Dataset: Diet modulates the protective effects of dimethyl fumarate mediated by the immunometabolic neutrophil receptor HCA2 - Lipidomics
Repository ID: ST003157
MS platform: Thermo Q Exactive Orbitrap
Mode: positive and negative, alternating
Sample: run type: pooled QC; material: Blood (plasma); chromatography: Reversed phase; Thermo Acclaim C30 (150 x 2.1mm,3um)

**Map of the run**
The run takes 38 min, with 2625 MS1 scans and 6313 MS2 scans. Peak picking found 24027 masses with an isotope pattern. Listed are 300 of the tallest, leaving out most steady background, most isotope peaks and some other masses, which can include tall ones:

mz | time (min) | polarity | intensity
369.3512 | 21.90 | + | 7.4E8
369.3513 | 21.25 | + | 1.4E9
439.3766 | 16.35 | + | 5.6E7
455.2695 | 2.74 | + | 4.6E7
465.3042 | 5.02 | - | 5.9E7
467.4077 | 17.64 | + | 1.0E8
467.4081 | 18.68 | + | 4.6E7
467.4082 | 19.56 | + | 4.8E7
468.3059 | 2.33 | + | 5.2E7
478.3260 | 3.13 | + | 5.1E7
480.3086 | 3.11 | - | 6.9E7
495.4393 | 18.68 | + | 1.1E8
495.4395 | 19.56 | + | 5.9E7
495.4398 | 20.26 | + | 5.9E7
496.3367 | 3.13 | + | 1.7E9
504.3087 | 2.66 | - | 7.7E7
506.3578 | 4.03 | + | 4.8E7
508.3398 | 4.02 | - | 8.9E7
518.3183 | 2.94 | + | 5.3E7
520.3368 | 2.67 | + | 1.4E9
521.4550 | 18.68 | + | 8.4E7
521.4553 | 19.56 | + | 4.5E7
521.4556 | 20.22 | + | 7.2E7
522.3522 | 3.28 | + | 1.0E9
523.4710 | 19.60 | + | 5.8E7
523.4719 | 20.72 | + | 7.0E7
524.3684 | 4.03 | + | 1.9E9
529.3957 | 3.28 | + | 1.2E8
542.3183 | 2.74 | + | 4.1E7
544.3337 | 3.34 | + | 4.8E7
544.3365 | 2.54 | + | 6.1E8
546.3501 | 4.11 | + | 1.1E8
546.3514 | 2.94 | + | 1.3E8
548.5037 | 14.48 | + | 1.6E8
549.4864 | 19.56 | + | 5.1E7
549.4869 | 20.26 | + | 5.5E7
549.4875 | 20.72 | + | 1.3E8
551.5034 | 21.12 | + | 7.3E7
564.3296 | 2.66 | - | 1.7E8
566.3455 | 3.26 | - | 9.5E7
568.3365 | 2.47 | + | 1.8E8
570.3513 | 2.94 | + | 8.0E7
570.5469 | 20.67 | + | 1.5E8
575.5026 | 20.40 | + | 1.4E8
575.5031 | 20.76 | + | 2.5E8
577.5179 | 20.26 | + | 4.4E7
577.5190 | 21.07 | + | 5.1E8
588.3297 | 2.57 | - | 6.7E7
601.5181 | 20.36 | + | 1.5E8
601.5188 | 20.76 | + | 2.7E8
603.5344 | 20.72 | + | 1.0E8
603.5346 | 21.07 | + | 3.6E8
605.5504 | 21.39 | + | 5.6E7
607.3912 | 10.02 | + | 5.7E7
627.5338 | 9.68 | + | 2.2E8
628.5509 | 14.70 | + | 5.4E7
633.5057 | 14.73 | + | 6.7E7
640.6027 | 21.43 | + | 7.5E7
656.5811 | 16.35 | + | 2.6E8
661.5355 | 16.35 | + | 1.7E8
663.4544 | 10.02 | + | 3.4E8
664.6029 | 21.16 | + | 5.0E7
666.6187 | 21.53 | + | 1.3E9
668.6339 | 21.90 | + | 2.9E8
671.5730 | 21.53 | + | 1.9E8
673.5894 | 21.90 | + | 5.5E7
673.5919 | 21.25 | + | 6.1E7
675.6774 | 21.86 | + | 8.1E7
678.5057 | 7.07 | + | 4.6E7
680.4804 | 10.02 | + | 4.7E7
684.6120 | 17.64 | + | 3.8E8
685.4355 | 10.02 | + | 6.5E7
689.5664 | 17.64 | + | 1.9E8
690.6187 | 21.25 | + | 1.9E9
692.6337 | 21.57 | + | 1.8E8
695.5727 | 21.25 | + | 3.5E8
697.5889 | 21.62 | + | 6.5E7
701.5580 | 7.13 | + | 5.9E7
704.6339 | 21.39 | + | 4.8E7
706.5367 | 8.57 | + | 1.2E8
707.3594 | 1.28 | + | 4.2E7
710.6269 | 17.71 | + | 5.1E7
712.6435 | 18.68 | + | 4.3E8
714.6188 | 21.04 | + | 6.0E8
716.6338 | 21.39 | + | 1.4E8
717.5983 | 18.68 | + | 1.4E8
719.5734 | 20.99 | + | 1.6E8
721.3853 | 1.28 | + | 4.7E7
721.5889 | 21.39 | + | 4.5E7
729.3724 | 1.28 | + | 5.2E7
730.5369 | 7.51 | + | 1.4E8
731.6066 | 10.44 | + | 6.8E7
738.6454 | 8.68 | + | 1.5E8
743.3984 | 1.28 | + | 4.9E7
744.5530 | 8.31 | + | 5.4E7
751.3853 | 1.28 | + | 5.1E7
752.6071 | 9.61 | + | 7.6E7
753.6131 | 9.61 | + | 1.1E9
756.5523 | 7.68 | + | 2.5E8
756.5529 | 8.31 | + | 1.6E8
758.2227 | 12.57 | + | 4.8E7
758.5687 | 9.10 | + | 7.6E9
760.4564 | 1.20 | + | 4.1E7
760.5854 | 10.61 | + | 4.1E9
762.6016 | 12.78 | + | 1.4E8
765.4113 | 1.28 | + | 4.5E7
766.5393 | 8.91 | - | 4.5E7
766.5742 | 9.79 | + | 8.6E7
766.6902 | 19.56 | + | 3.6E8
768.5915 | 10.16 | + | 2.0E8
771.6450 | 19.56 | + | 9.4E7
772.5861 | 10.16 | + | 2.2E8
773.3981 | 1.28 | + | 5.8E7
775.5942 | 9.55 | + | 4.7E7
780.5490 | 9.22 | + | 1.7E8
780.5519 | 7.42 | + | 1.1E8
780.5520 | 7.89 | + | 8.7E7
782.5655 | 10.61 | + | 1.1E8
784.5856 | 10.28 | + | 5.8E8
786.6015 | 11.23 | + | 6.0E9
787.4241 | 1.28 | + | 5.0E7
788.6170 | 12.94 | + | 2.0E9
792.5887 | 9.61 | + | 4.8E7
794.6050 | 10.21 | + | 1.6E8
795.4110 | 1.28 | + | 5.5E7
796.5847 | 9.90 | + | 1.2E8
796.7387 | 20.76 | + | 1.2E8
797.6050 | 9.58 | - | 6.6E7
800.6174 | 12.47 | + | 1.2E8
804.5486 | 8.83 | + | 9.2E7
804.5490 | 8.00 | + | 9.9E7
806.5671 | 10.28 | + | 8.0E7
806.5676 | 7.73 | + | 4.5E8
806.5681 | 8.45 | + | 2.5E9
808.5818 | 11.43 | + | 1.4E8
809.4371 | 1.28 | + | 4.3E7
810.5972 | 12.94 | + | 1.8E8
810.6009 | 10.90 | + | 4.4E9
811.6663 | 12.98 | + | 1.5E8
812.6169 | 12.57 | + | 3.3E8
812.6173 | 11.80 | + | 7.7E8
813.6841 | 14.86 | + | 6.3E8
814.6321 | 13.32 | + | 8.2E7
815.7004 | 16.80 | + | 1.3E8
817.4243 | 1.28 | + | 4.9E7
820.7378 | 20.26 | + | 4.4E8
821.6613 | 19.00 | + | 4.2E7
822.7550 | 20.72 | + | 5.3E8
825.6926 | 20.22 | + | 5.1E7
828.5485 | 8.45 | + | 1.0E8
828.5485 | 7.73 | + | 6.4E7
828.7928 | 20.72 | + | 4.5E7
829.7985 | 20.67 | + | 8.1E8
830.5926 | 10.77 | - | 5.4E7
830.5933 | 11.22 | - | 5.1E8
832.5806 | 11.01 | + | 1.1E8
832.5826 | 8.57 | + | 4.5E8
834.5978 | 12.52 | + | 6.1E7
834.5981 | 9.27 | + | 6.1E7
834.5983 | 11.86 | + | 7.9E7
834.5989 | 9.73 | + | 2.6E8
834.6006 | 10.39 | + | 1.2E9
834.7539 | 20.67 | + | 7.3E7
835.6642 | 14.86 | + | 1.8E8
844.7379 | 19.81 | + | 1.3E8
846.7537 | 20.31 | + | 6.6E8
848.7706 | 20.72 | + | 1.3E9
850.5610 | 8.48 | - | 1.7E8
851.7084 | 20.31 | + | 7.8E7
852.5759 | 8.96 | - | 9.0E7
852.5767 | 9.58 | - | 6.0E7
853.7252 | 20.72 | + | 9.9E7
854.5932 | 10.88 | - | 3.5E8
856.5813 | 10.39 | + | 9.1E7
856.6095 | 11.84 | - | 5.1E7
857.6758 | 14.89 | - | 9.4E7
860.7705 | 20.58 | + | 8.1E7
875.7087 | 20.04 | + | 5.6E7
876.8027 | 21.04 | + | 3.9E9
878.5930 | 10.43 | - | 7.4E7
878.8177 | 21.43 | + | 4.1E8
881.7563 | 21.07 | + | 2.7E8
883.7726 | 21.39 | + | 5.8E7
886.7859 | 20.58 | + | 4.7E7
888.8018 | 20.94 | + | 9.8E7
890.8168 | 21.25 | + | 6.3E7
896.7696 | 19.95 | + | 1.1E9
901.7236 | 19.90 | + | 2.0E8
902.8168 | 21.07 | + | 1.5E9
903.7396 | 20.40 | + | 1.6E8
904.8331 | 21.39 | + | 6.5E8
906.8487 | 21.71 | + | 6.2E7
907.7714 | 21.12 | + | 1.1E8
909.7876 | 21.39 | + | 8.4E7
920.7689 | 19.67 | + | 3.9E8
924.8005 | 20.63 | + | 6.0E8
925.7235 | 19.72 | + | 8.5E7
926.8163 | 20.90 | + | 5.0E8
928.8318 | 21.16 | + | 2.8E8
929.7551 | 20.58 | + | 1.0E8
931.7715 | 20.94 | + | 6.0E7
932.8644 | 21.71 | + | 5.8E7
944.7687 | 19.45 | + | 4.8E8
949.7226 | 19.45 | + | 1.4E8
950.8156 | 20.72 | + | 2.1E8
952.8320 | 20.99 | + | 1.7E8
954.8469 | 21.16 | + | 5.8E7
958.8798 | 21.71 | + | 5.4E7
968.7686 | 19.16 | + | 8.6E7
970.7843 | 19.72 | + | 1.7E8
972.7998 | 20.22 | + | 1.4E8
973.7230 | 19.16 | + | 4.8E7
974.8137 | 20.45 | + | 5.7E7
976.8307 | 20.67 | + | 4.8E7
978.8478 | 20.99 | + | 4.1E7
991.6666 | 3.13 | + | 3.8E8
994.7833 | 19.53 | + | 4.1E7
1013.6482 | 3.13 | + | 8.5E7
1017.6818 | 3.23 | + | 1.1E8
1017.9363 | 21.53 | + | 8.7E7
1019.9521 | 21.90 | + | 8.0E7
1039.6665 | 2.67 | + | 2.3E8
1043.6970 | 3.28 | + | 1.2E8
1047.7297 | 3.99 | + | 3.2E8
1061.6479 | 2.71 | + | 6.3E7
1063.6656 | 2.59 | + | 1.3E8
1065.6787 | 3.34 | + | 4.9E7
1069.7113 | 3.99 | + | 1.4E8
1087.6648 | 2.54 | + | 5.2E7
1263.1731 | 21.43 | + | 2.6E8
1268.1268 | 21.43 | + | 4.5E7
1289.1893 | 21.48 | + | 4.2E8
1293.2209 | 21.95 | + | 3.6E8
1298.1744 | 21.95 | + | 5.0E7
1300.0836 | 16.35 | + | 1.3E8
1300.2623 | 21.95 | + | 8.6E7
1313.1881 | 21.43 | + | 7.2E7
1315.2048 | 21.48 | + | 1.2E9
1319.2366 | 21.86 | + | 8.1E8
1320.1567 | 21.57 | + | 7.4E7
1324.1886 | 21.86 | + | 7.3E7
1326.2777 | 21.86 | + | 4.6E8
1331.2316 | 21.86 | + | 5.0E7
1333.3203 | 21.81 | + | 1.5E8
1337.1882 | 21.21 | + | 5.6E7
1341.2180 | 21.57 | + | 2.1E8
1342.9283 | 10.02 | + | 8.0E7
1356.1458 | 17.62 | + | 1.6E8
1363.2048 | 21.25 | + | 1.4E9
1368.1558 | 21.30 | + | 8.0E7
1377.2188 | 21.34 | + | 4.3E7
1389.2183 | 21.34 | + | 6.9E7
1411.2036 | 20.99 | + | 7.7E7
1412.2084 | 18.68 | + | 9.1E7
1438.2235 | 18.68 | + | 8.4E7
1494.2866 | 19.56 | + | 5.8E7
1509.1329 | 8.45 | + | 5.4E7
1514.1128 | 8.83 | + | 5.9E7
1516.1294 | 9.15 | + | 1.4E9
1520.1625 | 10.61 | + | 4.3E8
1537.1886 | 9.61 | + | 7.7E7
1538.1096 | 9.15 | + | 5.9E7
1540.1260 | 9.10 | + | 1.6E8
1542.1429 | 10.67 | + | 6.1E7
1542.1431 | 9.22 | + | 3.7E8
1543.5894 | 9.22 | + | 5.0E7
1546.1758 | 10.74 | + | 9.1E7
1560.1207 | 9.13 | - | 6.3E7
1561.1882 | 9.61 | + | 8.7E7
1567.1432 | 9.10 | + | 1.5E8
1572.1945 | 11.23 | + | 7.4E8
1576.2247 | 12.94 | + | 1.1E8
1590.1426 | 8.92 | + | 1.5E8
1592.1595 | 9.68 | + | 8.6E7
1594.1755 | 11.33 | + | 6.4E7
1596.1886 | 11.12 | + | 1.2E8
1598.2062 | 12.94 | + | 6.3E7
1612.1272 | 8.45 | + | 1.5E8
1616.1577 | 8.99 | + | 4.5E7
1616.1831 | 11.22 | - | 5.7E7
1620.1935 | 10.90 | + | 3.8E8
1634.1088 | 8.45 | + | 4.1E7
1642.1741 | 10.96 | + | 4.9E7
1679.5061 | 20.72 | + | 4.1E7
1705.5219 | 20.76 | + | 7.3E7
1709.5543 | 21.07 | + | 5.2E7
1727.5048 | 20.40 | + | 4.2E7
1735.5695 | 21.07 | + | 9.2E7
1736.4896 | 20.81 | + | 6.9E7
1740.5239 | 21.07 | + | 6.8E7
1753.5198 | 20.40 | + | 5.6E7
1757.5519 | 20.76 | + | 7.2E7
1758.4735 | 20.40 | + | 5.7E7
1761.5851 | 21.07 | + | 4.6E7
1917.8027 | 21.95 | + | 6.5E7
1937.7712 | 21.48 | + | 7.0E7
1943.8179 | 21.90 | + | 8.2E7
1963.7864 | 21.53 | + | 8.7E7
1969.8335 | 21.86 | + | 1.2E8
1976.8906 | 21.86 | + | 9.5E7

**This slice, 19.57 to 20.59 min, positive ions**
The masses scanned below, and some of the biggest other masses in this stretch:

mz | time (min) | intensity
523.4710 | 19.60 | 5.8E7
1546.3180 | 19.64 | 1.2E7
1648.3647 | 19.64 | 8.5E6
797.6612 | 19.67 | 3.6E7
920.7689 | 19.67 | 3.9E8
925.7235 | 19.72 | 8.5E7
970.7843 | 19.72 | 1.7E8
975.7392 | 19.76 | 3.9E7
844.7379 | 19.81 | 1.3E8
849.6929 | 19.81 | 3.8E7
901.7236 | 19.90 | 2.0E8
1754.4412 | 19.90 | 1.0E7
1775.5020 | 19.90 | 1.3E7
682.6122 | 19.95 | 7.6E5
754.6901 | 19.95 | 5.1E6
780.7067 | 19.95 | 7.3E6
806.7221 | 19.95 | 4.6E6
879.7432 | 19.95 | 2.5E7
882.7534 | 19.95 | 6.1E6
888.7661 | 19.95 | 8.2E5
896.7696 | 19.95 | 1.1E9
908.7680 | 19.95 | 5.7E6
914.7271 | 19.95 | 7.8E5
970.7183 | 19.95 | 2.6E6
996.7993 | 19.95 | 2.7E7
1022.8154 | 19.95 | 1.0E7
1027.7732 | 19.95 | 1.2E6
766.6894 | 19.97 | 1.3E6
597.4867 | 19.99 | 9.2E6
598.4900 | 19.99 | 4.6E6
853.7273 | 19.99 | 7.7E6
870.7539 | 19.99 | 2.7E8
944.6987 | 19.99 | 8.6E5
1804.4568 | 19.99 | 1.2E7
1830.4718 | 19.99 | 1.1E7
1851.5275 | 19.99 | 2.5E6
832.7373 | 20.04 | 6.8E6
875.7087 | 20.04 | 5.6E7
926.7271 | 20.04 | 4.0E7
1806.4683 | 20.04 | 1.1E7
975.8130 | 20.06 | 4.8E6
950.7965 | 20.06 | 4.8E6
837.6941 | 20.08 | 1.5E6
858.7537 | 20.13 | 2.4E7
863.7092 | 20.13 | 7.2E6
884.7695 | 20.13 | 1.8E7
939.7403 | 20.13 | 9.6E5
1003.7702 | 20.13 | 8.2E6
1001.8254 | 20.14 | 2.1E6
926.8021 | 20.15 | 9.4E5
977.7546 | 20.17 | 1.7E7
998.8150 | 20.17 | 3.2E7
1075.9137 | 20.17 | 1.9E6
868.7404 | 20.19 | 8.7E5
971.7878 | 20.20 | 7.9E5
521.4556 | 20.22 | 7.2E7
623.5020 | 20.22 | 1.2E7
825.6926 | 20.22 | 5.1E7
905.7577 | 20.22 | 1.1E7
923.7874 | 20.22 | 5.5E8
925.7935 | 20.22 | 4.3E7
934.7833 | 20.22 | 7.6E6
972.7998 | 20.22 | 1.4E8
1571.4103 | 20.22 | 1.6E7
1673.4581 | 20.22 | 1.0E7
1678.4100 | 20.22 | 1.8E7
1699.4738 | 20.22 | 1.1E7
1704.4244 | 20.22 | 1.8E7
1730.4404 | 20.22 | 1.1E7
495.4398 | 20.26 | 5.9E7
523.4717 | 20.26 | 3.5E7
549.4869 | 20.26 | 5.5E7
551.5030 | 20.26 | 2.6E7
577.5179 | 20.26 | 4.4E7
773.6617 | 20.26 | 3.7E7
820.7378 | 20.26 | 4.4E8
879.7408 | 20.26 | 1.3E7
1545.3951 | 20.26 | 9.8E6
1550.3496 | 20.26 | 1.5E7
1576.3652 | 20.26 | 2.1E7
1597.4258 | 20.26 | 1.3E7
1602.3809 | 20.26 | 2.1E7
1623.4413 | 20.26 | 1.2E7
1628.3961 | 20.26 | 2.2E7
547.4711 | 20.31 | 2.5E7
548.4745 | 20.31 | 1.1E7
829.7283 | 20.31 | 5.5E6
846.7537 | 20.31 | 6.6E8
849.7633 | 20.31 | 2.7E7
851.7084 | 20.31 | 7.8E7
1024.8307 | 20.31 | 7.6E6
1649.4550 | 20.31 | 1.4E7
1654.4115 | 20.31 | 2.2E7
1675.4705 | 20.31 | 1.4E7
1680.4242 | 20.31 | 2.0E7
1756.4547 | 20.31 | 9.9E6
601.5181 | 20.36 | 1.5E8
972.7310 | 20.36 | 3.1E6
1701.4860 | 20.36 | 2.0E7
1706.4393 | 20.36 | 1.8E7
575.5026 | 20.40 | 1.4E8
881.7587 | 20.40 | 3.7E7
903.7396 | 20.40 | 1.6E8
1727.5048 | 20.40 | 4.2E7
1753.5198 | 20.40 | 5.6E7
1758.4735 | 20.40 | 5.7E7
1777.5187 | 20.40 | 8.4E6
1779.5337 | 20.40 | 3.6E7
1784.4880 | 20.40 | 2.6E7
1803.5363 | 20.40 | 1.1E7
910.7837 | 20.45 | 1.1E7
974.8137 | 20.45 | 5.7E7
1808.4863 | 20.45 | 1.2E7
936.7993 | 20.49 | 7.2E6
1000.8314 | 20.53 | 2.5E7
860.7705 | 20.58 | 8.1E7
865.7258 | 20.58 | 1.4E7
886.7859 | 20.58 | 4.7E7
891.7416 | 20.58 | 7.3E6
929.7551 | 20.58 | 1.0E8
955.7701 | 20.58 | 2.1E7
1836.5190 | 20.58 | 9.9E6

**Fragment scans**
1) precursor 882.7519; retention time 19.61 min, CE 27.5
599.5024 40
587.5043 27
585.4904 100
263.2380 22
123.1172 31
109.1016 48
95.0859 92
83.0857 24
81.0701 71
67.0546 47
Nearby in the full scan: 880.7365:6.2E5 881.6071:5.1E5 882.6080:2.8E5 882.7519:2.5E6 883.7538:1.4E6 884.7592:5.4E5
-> Peaks explained: 599.5024 C39H67O4+, 585.4904 C38H65O4+, 109.1016 C8H13+, 95.0859 C7H11+, 81.0701 C6H9+, 67.0546 C5H7+. Level 3: TG 53:6 | C56H96O6 | [M+NH4]+.

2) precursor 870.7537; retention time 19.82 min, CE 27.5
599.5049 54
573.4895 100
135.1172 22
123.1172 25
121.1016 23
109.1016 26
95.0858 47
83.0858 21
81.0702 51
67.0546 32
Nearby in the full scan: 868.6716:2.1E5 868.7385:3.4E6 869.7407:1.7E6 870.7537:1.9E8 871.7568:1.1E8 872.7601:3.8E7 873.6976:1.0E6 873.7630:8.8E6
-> Peaks explained: 599.5049 C39H67O4+, 573.4895 C37H65O4+, 109.1016 C8H13+, 95.0858 C7H11+, 81.0702 C6H9+, 67.0546 C5H7+. [M+NH4]+ of TG 52:5, C55H96O6 (rule-based lipid annotation).

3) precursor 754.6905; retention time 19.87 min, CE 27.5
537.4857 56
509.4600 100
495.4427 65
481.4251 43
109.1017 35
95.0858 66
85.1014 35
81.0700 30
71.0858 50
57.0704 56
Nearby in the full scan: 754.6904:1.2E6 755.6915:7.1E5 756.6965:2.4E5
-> Assigned product ions: 509.4600 C32H61O4+, 95.0858 C7H11+. [M+NH4]+ of TG 43:0, C46H88O6 (rule-based lipid annotation).

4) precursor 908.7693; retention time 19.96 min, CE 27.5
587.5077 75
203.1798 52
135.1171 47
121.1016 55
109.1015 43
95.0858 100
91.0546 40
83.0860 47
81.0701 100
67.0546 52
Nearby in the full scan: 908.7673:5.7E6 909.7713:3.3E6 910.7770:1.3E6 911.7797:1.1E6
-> Peaks explained: 587.5077 C38H67O4+, 121.1016 C9H13+, 95.0858 C7H11+, 81.0701 C6H9+. [M+NH4]+ of TG 55:7, C58H98O6 (rule-based lipid annotation).

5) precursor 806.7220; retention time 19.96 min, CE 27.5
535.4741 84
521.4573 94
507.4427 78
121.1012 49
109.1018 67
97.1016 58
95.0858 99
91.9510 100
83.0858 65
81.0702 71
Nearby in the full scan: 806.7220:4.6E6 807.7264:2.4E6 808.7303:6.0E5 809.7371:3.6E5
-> Assigned ions: 521.4573 C33H61O4+, 95.0858 C7H11+. Lipid: TG 47:2 (C50H92O6, [M+NH4]+). Sum composition; the individual chains are not resolved.

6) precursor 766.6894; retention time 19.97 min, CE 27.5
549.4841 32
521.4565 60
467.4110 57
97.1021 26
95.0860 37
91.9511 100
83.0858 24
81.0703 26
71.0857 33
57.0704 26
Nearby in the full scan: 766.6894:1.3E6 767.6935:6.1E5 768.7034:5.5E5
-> Peaks explained: 521.4565 C33H61O4+, 467.4110 C29H55O4+. Level 3: TG 44:1 | C47H88O6 | [M+NH4]+.

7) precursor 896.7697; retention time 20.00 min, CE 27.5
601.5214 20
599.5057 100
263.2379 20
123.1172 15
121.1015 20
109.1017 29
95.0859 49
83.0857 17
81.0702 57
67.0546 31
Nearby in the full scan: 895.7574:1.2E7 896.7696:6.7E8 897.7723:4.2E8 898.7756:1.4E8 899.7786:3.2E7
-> Peaks explained: 599.5057 C39H67O4+, 95.0859 C7H11+, 81.0702 C6H9+, 67.0546 C5H7+. Lipid: TG 54:6 (C57H98O6, [M+NH4]+).

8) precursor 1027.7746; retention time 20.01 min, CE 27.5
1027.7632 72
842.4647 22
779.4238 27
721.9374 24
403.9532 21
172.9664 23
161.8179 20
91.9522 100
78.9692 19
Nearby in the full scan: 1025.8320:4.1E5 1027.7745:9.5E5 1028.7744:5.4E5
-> Ion formula probably C67H104NaO6+. Another ion of the same compound would help confirm this. Some main peaks are unassigned, so the spectrum may be mixed.

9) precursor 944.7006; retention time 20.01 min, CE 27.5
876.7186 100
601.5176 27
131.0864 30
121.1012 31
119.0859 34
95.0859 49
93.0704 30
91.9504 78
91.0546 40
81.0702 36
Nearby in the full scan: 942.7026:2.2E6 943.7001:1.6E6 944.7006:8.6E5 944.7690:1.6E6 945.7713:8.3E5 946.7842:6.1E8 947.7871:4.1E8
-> Low-mass fragments fit 121.1012 C9H13+, 119.0859 C9H11+, 95.0859 C7H11+, 91.0546 C7H7+, 81.0702 C6H9+. The spectrum may be mixed.

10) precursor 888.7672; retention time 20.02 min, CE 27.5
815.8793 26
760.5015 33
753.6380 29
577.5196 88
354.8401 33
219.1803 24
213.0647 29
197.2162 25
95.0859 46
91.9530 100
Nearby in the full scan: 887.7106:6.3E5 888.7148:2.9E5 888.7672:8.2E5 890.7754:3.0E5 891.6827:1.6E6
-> Ion formula probably C55H102NO7+. This spectrum alone may not be enough to confirm it. Some main peaks are unassigned, so the spectrum may be mixed.

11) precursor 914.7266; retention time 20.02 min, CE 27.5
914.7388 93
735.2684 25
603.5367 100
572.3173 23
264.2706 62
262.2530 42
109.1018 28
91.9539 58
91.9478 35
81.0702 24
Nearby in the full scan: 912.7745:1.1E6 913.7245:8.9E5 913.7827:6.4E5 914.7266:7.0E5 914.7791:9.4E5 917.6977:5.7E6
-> Ion formula probably C57H97NNaO6+. Another ion of the same compound would help confirm this. Estimated probability 0.81. The spectrum may be mixed.

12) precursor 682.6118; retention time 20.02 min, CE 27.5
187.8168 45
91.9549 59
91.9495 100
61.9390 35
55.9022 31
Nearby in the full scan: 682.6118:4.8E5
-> Reads as inorganic or metal-containing ion. Estimated probability 0.65.

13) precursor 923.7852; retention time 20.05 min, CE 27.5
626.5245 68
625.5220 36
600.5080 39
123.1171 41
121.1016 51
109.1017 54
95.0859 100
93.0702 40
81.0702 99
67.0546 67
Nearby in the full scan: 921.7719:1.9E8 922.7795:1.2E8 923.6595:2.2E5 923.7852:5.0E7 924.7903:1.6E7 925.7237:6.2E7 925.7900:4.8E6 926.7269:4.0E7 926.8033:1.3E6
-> Ion formula probably C59H104NO6+.

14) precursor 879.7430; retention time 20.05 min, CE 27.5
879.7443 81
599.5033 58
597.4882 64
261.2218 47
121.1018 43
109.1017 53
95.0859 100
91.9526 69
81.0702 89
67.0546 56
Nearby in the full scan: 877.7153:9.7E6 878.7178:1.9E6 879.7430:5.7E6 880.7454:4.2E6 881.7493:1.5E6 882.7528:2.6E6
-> Appears at about the same time as scan 7, and the two masses fit one molecule, C57H98O6, as [M+NH4]+ there and [M+H]+ here. So this ion is probably C57H99O6+.

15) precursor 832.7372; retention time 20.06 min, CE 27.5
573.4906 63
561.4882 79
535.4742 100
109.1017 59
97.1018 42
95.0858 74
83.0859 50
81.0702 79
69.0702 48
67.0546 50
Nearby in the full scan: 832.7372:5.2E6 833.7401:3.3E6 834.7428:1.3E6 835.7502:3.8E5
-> Assigned product ions: 561.4882 C36H65O4+, 535.4742 C34H63O4+, 81.0702 C6H9+. [M+NH4]+ of TG 49:3, C52H94O6 (rule-based lipid annotation).

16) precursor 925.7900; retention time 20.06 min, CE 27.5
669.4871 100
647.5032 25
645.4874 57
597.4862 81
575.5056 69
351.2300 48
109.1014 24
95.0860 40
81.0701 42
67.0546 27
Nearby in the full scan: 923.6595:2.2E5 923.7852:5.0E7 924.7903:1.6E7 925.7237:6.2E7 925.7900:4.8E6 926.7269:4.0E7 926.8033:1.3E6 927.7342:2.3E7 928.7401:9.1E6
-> Ion formula C58H105N2O6+; adduct and structure open. Another ion of the same compound would help confirm this. Estimated probability 0.95. The spectrum may be mixed.

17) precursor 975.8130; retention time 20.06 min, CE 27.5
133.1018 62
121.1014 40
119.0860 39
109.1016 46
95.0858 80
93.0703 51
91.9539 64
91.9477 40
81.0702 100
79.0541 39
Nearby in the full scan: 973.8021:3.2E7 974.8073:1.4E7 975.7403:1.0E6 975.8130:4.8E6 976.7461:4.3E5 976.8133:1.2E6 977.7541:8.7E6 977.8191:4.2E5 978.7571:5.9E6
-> Ion formula probably C62H107N2O6+. Another ion of the same compound would help confirm this. Estimated probability 0.76.

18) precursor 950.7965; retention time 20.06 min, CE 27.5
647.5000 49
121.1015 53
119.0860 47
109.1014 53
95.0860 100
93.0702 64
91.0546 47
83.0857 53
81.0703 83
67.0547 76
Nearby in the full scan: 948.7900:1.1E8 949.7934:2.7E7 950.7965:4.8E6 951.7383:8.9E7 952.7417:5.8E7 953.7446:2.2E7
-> Low-mass fragments fit 109.1014 C8H13+, 95.0860 C7H11+, 93.0702 C7H9+, 81.0703 C6H9+, 67.0547 C5H7+.

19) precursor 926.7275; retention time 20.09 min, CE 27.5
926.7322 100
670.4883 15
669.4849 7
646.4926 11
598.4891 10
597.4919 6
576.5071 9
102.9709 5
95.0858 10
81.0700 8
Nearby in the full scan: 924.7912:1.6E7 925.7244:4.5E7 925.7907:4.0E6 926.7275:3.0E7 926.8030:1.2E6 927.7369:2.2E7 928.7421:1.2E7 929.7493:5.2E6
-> Ion formula C59H98NaO6+; adduct and structure open. Estimated probability 0.91. Class: Glycerolipids. What was isolated is the M+1 isotope of that ion.

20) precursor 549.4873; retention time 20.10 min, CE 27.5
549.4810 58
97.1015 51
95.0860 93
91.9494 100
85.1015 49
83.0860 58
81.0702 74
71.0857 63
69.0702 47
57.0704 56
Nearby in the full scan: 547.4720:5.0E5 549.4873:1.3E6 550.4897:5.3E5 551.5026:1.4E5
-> Low-mass fragments fit 95.0860 C7H11+, 83.0860 C6H11+, 81.0702 C6H9+, 71.0857 C5H11+, 57.0704 C4H9+.

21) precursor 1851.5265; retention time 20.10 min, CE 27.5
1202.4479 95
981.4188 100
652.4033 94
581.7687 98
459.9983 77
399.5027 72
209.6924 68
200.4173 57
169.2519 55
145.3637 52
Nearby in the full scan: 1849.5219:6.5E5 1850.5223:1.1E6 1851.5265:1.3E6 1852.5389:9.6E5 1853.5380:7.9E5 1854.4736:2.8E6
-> Ion formula probably C120H204NO12+. Another ion of the same compound would help confirm this. Some main peaks are unassigned, so the spectrum may be mixed.

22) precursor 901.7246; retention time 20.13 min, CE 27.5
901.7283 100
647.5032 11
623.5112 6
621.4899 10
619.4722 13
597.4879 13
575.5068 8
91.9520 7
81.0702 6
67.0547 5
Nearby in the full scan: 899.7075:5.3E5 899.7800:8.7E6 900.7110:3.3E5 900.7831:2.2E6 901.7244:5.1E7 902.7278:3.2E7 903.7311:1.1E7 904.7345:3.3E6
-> Appears at about the same time as scan 7, and together they fit one molecule, C57H98O6, as [M+NH4]+ there and [M+Na]+ here. That would make the ion C57H98NaO6+.

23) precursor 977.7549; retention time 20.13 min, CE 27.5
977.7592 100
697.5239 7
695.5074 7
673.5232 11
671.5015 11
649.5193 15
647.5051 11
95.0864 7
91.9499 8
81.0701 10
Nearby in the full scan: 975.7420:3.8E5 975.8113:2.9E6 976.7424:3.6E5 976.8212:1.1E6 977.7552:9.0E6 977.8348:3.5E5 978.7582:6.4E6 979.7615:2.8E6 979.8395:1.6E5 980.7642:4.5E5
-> Assigned ions: 95.0864 C7H11+, 81.0701 C6H9+. Ion formula probably C63H102NaO6+.

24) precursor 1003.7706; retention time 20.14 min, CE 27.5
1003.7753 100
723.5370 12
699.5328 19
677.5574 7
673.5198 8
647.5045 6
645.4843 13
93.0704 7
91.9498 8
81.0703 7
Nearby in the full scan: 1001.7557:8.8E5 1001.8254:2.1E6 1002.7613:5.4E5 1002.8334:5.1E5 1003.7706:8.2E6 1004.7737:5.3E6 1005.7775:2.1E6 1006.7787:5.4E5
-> Assigned product ions: 677.5574 C45H73O4+, 645.4843 C41H66NaO4+, 93.0704 C7H9+, 81.0703 C6H9+. Ion formula probably C65H104NaO6+.

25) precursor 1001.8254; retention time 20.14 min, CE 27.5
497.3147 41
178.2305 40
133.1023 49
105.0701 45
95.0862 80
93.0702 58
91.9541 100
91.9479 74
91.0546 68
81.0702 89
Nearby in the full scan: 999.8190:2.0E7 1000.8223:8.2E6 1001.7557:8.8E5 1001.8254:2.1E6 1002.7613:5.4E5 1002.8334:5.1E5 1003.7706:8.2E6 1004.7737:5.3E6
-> Ion formula probably C64H109N2O6+. Another ion of the same compound would help confirm this. Estimated probability 0.64.

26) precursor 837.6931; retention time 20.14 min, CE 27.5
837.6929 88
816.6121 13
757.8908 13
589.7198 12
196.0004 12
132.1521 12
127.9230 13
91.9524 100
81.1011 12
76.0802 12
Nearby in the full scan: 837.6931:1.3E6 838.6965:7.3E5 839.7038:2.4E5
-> Comes out with scan 15, and the two masses fit one molecule, C52H94O6, as [M+NH4]+ there and [M+Na]+ here. That would make the ion C52H94NaO6+.

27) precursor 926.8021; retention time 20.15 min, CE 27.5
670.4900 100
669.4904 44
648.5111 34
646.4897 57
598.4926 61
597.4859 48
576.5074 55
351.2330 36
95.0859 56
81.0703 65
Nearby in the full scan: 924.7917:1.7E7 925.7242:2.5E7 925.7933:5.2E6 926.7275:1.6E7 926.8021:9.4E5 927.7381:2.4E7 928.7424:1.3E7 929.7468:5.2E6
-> Low-mass fragments fit 95.0859 C7H11+, 81.0703 C6H9+. The spectrum may be mixed.

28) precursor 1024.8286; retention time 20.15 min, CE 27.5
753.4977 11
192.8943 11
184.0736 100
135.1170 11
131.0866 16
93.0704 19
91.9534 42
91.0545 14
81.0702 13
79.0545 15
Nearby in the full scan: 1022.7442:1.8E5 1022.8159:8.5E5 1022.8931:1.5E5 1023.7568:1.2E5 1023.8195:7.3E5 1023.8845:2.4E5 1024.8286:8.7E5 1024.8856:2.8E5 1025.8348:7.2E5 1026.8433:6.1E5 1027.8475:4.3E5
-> Low-mass fragments fit 131.0866 C10H11+, 93.0704 C7H9+, 91.0545 C7H7+, 81.0702 C6H9+, 79.0545 C6H7+.

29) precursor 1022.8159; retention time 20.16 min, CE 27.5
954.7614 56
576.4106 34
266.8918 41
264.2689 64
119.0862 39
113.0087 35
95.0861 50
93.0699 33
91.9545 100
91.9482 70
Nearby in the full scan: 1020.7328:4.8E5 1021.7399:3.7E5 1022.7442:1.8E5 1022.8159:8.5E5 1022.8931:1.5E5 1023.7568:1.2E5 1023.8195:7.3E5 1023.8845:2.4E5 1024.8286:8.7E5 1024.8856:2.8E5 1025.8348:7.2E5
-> Mass differences fit C5H8 to 954.7614. Ion formula probably C67H108NO6+. Estimated probability 0.50.

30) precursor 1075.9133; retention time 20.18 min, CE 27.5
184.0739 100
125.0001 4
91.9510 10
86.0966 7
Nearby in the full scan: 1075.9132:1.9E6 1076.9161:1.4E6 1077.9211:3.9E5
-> Assigned product ions: 184.0739 C5H15NO4P+, 86.0966 C5H12N+. Tentatively CCCCCC=CCC=CCCCCCCCCCCCC(=O)NC(COP(=O)([O-])OCC[N+](C)(C)C)C(C=CCCCCCCCCCCCCC)OC(=O)CCCCCCCCCC=CCCCCCCCC or a related isomer (C65H123N2O7P, [M+H]+). Estimated probability 0.51.

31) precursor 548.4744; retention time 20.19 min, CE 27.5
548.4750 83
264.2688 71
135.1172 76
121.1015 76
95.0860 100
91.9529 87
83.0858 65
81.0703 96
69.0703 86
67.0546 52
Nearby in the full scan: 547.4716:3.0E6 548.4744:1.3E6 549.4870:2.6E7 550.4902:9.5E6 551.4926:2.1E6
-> Ion formula probably C35H63O4+.

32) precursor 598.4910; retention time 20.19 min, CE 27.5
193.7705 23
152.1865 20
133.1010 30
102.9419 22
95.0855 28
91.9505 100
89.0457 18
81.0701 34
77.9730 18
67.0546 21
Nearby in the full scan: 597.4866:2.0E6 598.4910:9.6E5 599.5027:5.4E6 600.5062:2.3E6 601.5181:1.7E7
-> Ion formula probably C39H65O4+. What was isolated is the M+1 isotope of that ion.

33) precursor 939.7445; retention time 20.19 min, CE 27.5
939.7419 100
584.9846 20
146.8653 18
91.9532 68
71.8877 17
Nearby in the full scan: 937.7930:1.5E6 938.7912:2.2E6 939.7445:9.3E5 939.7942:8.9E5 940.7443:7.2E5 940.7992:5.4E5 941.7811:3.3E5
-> Ion formula probably C60H100NaO6+. Another ion of the same compound would help confirm this. Some main peaks are unassigned, so the spectrum may be mixed.

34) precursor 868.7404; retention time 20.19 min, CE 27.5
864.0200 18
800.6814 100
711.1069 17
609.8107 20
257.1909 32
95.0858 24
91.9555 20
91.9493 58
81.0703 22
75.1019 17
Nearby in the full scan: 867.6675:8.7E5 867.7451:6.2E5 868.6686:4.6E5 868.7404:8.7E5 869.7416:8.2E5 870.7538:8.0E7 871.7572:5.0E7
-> Mass differences fit C5H8 to 800.6814. Peaks explained: 800.6814 C50H90NO6+, 257.1909 C18H25O+, 95.0858 C7H11+, 81.0703 C6H9+. Ion formula probably C55H98NO6+. Estimated probability 0.79. Class: Glycerolipids.

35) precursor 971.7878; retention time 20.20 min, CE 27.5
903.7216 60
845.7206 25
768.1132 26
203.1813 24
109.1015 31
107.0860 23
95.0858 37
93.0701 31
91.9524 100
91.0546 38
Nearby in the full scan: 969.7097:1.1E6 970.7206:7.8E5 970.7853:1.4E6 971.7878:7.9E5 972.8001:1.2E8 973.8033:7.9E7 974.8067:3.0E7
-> Ion formula C63H104NO6+; adduct and structure open. What was isolated is the M+1 isotope of that ion. Estimated probability 0.91.

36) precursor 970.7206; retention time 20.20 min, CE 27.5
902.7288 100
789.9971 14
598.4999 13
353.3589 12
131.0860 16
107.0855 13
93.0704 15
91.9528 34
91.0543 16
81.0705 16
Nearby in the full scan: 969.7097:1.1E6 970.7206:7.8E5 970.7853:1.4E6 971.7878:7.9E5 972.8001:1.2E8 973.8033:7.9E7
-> Low-mass fragments fit 131.0860 C10H11+, 107.0855 C8H11+, 93.0704 C7H9+, 91.0543 C7H7+, 81.0705 C6H9+. The spectrum may be mixed.

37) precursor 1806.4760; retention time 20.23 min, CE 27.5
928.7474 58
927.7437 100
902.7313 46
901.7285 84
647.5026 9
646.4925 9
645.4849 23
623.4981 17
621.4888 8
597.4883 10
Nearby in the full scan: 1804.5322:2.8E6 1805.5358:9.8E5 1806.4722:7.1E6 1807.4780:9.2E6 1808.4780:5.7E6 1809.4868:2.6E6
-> Ion formula probably C118H197O12+. Another ion of the same compound would help confirm this. Some main peaks are unassigned, so the spectrum may be mixed.

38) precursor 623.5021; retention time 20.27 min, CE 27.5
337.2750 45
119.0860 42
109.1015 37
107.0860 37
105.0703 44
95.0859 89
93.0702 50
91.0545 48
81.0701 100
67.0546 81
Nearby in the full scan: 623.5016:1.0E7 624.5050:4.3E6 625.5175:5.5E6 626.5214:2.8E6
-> Assigned product ions: 95.0859 C7H11+, 93.0702 C7H9+, 81.0701 C6H9+, 67.0546 C5H7+. Ion formula C41H67O4+; adduct and structure open. Estimated probability 0.97. Class: Glycerolipids.

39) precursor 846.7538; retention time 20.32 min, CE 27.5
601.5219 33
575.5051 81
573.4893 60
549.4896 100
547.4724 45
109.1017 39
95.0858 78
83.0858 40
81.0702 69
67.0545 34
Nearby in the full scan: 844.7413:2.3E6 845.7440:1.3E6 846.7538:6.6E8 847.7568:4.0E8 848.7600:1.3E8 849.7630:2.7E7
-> Assigned ions: 575.5051 C37H67O4+, 549.4896 C35H65O4+, 95.0858 C7H11+. Lipid: TG 50:3 (C53H96O6, [M+NH4]+). Sum composition; the individual chains are not resolved.

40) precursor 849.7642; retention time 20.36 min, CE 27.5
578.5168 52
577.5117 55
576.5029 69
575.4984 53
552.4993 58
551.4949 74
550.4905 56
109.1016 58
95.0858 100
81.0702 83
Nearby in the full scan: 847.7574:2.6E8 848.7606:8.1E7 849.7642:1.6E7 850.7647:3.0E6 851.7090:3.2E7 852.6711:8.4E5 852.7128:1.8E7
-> Ion formula C52H101N2O6+; adduct and structure open. Another ion of the same compound would help confirm this. Estimated probability 0.97.

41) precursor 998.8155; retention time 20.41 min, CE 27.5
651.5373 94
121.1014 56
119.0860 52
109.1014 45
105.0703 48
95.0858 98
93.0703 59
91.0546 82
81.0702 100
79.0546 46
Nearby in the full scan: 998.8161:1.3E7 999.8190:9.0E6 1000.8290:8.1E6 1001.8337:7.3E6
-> Assigned product ions: 651.5373 C43H71O4+, 95.0858 C7H11+, 81.0702 C6H9+. Ion formula probably C65H108NO6+.

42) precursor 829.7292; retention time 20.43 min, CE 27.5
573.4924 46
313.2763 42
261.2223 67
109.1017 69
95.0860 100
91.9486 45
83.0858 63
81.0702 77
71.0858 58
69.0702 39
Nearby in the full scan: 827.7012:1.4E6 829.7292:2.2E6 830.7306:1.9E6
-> Elutes with scan 39, and the two masses fit one molecule, C53H96O6, as [M+NH4]+ there and [M+H]+ here. That would make the ion C53H97O6+.

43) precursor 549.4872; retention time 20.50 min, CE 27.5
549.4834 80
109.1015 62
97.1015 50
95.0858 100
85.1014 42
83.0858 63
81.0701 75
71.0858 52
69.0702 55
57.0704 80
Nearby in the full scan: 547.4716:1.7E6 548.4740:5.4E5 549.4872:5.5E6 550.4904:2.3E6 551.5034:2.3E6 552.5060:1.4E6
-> Assigned product ions: 95.0858 C7H11+, 57.0704 C4H9+. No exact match. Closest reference: DG 34:1 ([M+H-H2O]+ 577.5190), shifted by -28.0313 (-C2H4). Ion formula C35H65O4+.

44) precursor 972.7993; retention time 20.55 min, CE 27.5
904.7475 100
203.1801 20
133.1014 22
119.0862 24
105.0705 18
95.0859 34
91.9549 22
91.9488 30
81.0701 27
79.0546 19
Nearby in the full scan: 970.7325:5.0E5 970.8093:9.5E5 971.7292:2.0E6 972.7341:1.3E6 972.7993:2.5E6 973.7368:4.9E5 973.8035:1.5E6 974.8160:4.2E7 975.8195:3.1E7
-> Assigned ions: 904.7475 C58H98NO6+, 95.0859 C7H11+, 81.0701 C6H9+. Ion formula C63H106NO6+; adduct and structure open. Estimated probability 0.98.

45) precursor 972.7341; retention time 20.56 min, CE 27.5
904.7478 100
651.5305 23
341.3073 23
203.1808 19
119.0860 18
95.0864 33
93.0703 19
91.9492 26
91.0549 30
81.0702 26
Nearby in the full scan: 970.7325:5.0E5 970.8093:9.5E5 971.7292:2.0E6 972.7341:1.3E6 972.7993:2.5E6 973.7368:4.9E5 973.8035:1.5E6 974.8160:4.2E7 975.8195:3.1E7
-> Low-mass fragments fit 119.0860 C9H11+, 95.0864 C7H11+, 93.0703 C7H9+, 91.0549 C7H7+, 81.0702 C6H9+. The spectrum may be mixed.

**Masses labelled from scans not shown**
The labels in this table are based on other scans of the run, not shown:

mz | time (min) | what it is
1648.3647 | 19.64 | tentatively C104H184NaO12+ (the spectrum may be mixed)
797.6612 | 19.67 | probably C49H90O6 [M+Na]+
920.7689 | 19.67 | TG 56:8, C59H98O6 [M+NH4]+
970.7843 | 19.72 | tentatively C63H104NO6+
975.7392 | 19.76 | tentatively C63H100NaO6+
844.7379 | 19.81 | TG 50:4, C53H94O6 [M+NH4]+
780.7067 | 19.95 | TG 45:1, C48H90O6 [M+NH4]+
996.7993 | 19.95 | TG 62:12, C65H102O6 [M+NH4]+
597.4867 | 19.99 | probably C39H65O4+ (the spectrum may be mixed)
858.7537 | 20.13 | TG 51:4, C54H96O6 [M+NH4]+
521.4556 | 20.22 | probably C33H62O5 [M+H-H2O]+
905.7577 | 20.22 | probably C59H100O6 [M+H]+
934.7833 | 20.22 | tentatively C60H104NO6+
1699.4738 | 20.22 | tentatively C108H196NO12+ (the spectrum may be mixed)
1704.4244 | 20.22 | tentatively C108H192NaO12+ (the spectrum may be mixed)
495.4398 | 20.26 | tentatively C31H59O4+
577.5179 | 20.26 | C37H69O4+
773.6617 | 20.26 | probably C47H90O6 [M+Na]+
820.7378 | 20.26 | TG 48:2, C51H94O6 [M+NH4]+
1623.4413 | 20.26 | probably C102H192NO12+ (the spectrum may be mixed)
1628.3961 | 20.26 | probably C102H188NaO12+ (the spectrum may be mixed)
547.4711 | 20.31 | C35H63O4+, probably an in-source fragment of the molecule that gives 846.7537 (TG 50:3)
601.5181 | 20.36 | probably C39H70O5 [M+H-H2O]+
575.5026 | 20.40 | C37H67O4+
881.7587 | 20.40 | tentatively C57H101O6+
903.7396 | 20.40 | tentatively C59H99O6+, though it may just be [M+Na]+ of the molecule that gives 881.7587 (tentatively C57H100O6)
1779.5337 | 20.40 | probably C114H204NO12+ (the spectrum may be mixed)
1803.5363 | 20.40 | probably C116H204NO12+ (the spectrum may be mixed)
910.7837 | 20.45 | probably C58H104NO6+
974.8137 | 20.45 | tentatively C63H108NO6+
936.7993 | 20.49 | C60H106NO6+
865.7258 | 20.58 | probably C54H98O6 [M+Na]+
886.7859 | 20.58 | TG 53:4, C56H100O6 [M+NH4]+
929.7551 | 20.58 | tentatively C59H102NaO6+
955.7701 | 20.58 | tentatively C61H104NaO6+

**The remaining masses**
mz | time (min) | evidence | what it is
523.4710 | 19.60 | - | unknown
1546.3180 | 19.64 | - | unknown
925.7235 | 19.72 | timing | probably [M+Na]+ of the molecule that gives 920.7689 (TG 56:8)
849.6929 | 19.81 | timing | probably [M+Na]+ of the molecule that gives 844.7379 (TG 50:4)
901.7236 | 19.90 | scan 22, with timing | probably [M+Na]+ of the molecule that gives 896.7696 (TG 54:6)
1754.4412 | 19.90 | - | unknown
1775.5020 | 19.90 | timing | probably [2M+NH4]+ of the molecule that gives 896.7696 (TG 54:6)
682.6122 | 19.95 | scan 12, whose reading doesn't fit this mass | unknown
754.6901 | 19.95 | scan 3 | TG 43:0, C46H88O6 [M+NH4]+
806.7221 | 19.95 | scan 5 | TG 47:2, C50H92O6 [M+NH4]+
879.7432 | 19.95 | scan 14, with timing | probably [M+H]+ of the molecule that gives 896.7696 (TG 54:6)
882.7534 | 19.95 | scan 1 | TG 53:6, C56H96O6 [M+NH4]+
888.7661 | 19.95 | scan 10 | tentatively C55H102NO7+ (the spectrum may be mixed)
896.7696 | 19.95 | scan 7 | TG 54:6, C57H98O6 [M+NH4]+
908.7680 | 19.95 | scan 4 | TG 55:7, C58H98O6 [M+NH4]+
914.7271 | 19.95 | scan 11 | tentatively C57H97NNaO6+ (the spectrum may be mixed)
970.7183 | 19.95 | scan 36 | unknown
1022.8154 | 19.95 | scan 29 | tentatively C67H108NO6+
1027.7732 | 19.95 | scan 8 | tentatively C67H104NaO6+ (the spectrum may be mixed)
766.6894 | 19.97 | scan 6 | TG 44:1, C47H88O6 [M+NH4]+
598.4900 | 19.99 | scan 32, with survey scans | probably an isotope peak of 597.4867
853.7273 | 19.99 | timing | probably [M+H]+ of the molecule that gives 870.7539 (TG 52:5)
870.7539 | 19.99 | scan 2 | TG 52:5, C55H96O6 [M+NH4]+
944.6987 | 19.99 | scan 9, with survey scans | probably an isotope peak of 941.6987
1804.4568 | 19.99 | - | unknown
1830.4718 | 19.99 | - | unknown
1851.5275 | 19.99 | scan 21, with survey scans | probably an isotope peak of 1849.5201, and not the ion that its scan alone suggests
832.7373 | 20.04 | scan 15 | TG 49:3, C52H94O6 [M+NH4]+
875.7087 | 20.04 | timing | probably [M+Na]+ of the molecule that gives 870.7539 (TG 52:5)
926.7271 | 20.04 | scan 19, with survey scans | probably an isotope peak of 925.7239
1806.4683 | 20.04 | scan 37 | tentatively C118H197O12+ (the spectrum may be mixed)
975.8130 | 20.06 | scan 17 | tentatively C62H107N2O6+
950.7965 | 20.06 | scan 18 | unknown
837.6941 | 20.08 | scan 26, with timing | probably [M+Na]+ of the molecule that gives 832.7373 (TG 49:3)
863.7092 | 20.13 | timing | probably [M+Na]+ of the molecule that gives 858.7537 (TG 51:4)
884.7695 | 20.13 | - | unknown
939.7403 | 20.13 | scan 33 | tentatively C60H100NaO6+ (the spectrum may be mixed)
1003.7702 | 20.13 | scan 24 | tentatively C65H104NaO6+
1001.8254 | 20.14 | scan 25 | tentatively C64H109N2O6+
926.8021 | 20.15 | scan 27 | unknown
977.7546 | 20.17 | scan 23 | tentatively C63H102NaO6+
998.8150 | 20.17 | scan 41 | tentatively C65H108NO6+
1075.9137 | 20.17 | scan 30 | tentatively CCCCCC=CCC=CCCCCCCCCCCCC(=O)NC(COP(=O)([O-])OCC[N+](C)(C)C)C(C=CCCCCCCCCCCCCC)OC(=O)CCCCCCCCCC=CCCCCCCCC or an isomer, C65H123N2O7P [M+H]+
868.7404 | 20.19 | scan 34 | tentatively C55H98NO6+
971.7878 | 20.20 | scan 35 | perhaps an isotope peak of C63H104NO6+
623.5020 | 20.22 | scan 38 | C41H67O4+
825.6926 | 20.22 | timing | probably [M+Na]+ of the molecule that gives 820.7378 (TG 48:2)
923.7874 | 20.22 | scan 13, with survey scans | probably an isotope peak of 922.7844
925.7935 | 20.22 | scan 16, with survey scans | probably an isotope peak of 922.7844, and not the ion that its scan alone suggests
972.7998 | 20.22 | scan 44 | C63H106NO6+
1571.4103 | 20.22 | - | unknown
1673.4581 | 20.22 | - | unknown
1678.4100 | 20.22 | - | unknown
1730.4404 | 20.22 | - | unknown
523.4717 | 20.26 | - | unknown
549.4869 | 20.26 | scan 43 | C35H65O4+
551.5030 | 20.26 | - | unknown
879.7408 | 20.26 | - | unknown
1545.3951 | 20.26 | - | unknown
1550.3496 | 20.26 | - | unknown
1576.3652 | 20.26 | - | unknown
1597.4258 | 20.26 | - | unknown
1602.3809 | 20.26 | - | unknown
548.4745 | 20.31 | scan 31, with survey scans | probably an isotope peak of 547.4711
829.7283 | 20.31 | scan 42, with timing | probably [M+H]+ of the molecule that gives 846.7537 (TG 50:3)
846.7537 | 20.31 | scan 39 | TG 50:3, C53H96O6 [M+NH4]+
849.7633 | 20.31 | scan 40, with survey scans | probably an isotope peak of 846.7537, and not the ion that its scan alone suggests
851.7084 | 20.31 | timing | probably [M+Na]+ of the molecule that gives 846.7537 (TG 50:3)
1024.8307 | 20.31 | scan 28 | unknown
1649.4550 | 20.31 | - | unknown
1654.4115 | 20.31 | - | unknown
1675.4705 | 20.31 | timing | probably [2M+NH4]+ of the molecule that gives 846.7537 (TG 50:3)
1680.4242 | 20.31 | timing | probably [2M+Na]+ of the molecule that gives 846.7537 (TG 50:3)
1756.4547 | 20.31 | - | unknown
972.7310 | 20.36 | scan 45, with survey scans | probably an isotope peak of 971.7281
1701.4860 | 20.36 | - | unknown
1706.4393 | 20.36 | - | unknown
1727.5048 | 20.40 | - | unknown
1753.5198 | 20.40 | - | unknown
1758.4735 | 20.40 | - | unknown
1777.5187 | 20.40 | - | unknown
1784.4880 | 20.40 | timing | probably [2M+Na]+ of the molecule that gives 881.7587 (tentatively C57H100O6)
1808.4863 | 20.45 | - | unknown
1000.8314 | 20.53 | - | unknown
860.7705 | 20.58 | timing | probably [M+NH4]+ of the molecule that gives 865.7258 (C54H98O6)
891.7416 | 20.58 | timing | probably [M+Na]+ of the molecule that gives 886.7859 (TG 53:4)
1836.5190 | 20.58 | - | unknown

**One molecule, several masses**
- At 19.67 min, 2 masses probably come from one molecule, TG 56:8 (C59H98O6): 920.7689 [M+NH4]+ and 925.7235 [M+Na]+.
- At 19.81 min, 2 masses probably come from one molecule, TG 50:4 (C53H94O6): 844.7379 [M+NH4]+ and 849.6929 [M+Na]+.
- At 19.95 min, 4 masses probably come from one molecule, TG 54:6 (C57H98O6): 896.7696 [M+NH4]+, 879.7432 [M+H]+, 901.7236 [M+Na]+ and 1775.5020 [2M+NH4]+.
- At 19.99 min, 3 masses probably come from one molecule, TG 52:5 (C55H96O6): 870.7539 [M+NH4]+, 853.7273 [M+H]+ and 875.7087 [M+Na]+.
- At 20.04 min, 2 masses probably come from one molecule, TG 49:3 (C52H94O6): 832.7373 [M+NH4]+ and 837.6941 [M+Na]+.
- At 20.13 min, 2 masses probably come from one molecule, TG 51:4 (C54H96O6): 858.7537 [M+NH4]+ and 863.7092 [M+Na]+.
- At 20.26 min, 2 masses probably come from one molecule, TG 48:2 (C51H94O6): 820.7378 [M+NH4]+ and 825.6926 [M+Na]+.
- At 20.31 min, 6 masses probably come from one molecule, TG 50:3 (C53H96O6): 846.7537 [M+NH4]+, 829.7283 [M+H]+, 851.7084 [M+Na]+, 1680.4242 [2M+Na]+, 1675.4705 [2M+NH4]+ and 547.4711 fragment.
- At 20.40 min, 2 masses probably come from one molecule, C57H100O6: 881.7587 [M+H]+ and 1784.4880 [2M+Na]+.
- At 20.58 min, 2 masses probably come from one molecule, TG 53:4 (C56H100O6): 886.7859 [M+NH4]+ and 891.7416 [M+Na]+.
- At 20.58 min, 2 masses probably come from one molecule, C54H98O6: 865.7258 [M+Na]+ and 860.7705 [M+NH4]+.